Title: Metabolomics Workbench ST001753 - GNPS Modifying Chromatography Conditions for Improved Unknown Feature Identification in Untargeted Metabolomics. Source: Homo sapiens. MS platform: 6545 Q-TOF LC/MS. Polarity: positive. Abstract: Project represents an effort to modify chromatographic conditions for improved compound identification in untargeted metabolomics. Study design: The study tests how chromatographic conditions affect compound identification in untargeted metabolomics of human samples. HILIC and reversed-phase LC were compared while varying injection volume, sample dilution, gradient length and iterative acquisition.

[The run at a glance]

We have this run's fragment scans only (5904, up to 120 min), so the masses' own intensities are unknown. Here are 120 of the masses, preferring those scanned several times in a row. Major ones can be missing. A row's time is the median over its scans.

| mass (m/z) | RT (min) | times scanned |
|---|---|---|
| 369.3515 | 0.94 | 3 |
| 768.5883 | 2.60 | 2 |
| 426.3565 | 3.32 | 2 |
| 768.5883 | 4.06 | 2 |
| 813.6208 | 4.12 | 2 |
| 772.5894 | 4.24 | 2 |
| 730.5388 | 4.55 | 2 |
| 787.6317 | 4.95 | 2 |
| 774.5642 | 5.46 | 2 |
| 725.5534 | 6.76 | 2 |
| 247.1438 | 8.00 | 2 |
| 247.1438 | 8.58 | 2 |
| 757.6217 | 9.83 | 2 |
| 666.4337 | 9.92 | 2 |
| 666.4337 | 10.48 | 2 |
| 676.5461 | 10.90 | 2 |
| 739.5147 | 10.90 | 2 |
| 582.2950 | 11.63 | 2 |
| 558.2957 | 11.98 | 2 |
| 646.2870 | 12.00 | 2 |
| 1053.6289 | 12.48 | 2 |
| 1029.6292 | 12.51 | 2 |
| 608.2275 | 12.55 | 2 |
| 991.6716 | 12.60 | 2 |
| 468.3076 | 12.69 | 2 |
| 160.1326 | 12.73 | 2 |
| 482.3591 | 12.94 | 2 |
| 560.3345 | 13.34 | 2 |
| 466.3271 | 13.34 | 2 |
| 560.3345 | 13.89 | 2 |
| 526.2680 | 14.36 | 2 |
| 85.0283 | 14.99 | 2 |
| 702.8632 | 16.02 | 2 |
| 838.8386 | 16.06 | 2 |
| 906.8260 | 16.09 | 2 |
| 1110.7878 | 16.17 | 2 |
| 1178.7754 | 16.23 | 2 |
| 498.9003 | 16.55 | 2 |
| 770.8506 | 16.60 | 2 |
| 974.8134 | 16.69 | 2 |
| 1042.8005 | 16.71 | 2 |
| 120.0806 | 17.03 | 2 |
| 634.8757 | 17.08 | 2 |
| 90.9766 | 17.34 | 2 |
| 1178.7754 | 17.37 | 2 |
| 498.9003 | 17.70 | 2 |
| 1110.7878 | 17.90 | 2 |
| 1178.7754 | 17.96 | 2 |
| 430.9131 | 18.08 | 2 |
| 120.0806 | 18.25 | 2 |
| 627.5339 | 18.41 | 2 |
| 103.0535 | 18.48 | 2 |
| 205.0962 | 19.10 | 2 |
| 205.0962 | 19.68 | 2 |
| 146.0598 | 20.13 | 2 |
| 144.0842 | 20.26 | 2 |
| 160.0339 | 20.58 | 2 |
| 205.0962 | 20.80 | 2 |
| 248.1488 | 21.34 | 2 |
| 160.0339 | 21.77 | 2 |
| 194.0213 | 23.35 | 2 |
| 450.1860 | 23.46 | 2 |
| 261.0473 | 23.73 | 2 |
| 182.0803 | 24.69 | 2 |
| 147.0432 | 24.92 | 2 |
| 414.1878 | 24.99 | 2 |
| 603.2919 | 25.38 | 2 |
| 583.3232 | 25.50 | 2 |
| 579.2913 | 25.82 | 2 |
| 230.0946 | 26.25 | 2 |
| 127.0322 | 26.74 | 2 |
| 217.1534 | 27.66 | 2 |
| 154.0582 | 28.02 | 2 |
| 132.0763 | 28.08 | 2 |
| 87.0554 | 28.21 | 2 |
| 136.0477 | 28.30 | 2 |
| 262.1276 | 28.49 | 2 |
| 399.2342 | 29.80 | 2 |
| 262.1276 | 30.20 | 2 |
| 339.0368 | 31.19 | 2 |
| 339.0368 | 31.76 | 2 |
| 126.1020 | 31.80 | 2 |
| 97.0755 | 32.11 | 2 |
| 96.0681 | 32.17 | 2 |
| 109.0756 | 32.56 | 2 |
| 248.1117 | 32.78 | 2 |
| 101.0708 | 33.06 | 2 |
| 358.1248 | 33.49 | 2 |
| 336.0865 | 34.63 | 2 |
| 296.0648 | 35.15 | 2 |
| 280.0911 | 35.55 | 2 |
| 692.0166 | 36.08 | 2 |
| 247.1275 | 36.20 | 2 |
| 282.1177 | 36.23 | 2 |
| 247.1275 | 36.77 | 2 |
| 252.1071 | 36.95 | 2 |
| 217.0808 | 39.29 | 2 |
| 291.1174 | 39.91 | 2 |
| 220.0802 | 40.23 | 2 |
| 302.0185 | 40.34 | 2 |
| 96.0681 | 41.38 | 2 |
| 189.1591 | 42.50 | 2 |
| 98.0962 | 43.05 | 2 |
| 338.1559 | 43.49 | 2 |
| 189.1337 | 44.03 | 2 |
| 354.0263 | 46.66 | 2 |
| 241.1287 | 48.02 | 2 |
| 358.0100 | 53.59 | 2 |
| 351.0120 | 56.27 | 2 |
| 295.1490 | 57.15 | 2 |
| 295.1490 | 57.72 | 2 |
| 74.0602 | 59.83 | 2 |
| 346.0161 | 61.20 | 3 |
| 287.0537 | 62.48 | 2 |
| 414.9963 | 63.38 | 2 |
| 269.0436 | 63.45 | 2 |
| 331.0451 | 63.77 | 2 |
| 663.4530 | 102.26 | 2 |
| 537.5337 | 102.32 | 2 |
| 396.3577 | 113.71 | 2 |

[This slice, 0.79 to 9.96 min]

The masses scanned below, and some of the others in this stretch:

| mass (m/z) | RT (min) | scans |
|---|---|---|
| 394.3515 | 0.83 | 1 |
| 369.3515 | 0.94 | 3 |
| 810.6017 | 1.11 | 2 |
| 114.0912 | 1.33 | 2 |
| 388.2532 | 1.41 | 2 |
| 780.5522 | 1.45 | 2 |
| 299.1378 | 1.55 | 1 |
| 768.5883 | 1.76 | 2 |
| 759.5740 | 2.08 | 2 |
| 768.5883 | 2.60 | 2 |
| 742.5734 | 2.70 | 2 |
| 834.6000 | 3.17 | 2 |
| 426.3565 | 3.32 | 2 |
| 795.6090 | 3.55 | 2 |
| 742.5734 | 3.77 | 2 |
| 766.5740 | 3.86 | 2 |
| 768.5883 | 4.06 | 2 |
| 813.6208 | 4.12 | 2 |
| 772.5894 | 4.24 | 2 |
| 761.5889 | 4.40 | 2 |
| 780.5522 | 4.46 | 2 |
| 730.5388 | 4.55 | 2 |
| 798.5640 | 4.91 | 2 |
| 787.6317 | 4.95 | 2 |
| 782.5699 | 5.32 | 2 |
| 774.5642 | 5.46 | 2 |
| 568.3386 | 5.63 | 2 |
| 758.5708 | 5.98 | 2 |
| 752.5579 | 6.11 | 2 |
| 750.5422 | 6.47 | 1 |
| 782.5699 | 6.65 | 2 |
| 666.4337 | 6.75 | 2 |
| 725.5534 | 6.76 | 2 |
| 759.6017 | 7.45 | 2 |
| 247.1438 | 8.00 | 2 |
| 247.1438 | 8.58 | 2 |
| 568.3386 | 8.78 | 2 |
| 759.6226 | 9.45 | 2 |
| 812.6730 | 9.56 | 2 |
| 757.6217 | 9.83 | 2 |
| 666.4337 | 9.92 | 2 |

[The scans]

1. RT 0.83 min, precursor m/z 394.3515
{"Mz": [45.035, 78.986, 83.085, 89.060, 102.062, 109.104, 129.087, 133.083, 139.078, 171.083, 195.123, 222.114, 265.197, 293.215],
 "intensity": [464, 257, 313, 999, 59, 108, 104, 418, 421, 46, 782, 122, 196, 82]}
Low-mass fragments fit 89.060 C4H9O2+, 83.085 C6H11+, 45.035 C2H5O+. Formula: undetermined. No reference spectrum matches.

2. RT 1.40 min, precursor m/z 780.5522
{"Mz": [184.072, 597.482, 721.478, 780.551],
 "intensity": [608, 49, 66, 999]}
Tentative composition C42H80NNaO8P+. Likely class: Glycerophospholipids.
Peaks:
  780.551: C42H80NNaO8P+ precursor
  721.478: C39H71NaO8P+ (loss of C3H9N)

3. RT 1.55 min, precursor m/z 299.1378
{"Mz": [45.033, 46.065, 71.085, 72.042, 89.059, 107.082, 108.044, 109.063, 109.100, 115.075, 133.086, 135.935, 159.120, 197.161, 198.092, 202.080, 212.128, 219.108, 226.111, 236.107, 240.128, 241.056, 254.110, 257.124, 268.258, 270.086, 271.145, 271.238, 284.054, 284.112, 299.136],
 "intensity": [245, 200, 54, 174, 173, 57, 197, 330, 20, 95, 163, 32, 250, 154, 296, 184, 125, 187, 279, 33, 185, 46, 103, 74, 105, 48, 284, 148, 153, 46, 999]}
Tentative composition C17H19N2O3+. A better scan would help confirm this.

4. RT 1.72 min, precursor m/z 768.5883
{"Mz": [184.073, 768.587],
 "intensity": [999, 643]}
Tentative composition C44H83NO7P+. Likely class: Glycerophospholipids.
Peaks:
  768.587: C44H83NO7P+ precursor
  184.073: C5H15NO4P+

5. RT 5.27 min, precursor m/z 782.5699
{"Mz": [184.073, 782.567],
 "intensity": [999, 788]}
Likely formula C44H80NO8P ([M+H]+, ion C44H81NO8P+). Likely class: Glycerophospholipids.
Peaks:
  782.567: C44H81NO8P+ precursor
  184.073: C5H15NO4P+

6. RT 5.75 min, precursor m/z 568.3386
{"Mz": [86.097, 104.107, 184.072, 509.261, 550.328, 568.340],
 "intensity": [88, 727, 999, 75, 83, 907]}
Likely formula C30H50NO7P ([M+H]+, ion C30H51NO7P+). Likely class: Glycerophospholipids.
Peaks:
  568.340: C30H51NO7P+ precursor
  550.328: C30H49NO6P+ (loss of H2O)
  184.072: C5H15NO4P+
  104.107: C5H14NO+
  86.097: C5H12N+

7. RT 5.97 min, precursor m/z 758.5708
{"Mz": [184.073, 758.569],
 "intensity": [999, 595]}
Likely formula C42H80NO8P ([M+H]+, ion C42H81NO8P+). Likely class: Glycerophospholipids.
Peaks:
  758.569: C42H81NO8P+ precursor
  184.073: C5H15NO4P+

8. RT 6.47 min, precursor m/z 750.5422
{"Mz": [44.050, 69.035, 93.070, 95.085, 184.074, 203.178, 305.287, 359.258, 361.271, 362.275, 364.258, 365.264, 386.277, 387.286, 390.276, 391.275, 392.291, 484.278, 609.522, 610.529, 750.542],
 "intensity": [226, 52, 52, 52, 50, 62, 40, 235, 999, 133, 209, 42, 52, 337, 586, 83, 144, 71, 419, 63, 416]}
The ion is C43H77NO7P+. Likely class: Glycerophospholipids.
Peaks:
  750.542: C43H77NO7P+ precursor
  610.529: C37H73NO3P+
  484.278: C25H43NO6P+
  392.291: C20H43NO4P+
  387.286: C25H39O3+
  364.258: C18H39NO4P+
  361.271: C23H37O3+
  359.258: C23H35O3+
  203.178: C15H23+
  95.085: C7H11+
  93.070: C7H9+
  44.050: C2H6N+

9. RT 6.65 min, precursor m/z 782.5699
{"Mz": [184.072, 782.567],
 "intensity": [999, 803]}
Likely formula C44H80NO8P ([M+H]+, ion C44H81NO8P+). Likely class: Glycerophospholipids.
Peaks:
  782.567: C44H81NO8P+ precursor
  184.072: C5H15NO4P+

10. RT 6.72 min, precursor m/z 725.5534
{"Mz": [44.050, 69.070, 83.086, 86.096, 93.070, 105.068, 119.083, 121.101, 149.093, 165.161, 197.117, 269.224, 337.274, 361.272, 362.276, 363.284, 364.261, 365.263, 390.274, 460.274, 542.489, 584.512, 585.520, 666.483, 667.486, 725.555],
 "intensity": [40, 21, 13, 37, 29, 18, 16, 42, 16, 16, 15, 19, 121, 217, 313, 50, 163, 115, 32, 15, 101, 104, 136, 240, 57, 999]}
Precursor loses C3H9N to 666.483. Low-mass fragments fit 121.101 C9H13+, 93.070 C7H9+, 86.096 C5H12N+, 69.070 C5H9+, 44.050 C2H6N+. Formula candidates: C39H79N2NaO6P+, score 0.09. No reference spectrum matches.

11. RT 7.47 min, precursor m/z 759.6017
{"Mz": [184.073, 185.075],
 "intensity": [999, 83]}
Formula candidates: C42H84N2O7P+, score 0.13. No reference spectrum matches.

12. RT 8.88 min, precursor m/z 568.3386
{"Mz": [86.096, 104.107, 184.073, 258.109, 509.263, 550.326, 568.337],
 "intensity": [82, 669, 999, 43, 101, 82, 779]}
[M+H]+ of LPC 22:6, C30H50NO7P; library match, given at the level the spectrum supports. (lysophosphatidylcholine).
Peaks:
  568.337: C30H51NO7P+ precursor
  550.326: C30H49NO6P+ (loss of H2O)
  258.109: C8H21NO6P+
  184.073: C5H15NO4P+
  104.107: C5H14NO+
  86.096: C5H12N+

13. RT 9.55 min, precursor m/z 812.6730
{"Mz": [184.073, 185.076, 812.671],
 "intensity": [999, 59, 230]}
Likely the lipid SM 42:3;O2 (C47H91N2O6P, [M+H]+). The selected precursor is its M+1 isotope peak.

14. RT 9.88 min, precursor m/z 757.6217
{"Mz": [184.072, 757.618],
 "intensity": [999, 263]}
Likely formula C43H85N2O6P ([M+H]+, ion C43H86N2O6P+). Likely class: Sphingolipids.
Peaks:
  757.618: C43H86N2O6P+ precursor
  184.072: C5H15NO4P+

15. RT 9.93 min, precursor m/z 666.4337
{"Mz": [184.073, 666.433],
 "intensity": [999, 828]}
Likely the lipid PC 25:1;O2 (C33H64NO10P, [M+H]+).
Peaks:
  666.433: C33H65NO10P+ precursor
  184.073: C5H15NO4P+

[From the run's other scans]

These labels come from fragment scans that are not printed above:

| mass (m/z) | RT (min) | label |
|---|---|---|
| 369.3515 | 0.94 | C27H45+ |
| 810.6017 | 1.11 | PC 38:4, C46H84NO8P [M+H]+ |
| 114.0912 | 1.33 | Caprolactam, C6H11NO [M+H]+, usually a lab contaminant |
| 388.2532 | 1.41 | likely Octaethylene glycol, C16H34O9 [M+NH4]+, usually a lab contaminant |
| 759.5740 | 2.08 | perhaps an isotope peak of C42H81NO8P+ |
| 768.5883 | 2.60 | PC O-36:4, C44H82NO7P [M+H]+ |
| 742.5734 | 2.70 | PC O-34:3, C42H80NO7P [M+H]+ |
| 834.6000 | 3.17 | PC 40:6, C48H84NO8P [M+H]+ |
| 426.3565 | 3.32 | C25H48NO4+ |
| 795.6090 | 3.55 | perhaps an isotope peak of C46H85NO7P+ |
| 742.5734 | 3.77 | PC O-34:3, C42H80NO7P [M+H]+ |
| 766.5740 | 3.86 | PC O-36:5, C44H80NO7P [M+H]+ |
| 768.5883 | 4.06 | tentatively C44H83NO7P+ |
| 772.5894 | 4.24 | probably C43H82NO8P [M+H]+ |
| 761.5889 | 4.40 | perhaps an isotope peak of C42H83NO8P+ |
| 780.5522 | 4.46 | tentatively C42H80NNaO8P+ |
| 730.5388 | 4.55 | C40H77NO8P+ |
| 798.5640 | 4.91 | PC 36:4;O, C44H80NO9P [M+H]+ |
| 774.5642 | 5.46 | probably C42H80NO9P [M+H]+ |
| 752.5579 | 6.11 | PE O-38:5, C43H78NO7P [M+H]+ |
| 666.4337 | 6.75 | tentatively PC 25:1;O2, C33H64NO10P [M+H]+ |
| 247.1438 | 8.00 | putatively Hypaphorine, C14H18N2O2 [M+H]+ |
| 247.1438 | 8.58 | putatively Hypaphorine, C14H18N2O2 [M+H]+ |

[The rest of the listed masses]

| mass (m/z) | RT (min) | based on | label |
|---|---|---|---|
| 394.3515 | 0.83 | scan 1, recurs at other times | not assigned (perhaps background, or a peak's tail) |
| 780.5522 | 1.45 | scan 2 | tentatively C42H80NNaO8P+ |
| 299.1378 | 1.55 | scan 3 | tentatively C17H19N2O3+ |
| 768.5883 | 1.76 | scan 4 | tentatively C44H83NO7P+ |
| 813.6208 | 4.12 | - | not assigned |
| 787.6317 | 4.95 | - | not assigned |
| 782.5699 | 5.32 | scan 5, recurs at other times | probably C44H80NO8P [M+H]+ (perhaps background, or a peak's tail) |
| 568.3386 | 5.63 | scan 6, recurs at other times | probably C30H50NO7P [M+H]+ (perhaps background, or a peak's tail) |
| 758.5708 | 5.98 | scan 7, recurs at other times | probably C42H80NO8P [M+H]+ (perhaps background, or a peak's tail) |
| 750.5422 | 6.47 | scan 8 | C43H77NO7P+ |
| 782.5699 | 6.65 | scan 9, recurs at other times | probably C44H80NO8P [M+H]+ (perhaps background, or a peak's tail) |
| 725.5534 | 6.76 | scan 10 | not assigned |
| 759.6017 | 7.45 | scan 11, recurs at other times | not assigned (perhaps background, or a peak's tail) |
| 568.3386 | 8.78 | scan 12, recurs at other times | putatively LPC 22:6, C30H50NO7P [M+H]+ (perhaps background, or a peak's tail) |
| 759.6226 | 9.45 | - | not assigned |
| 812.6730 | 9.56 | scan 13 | perhaps an isotope peak of C47H92N2O6P+ |
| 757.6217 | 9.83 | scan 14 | probably C43H85N2O6P [M+H]+ |
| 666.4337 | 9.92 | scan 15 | likely PC 25:1;O2, C33H64NO10P [M+H]+ |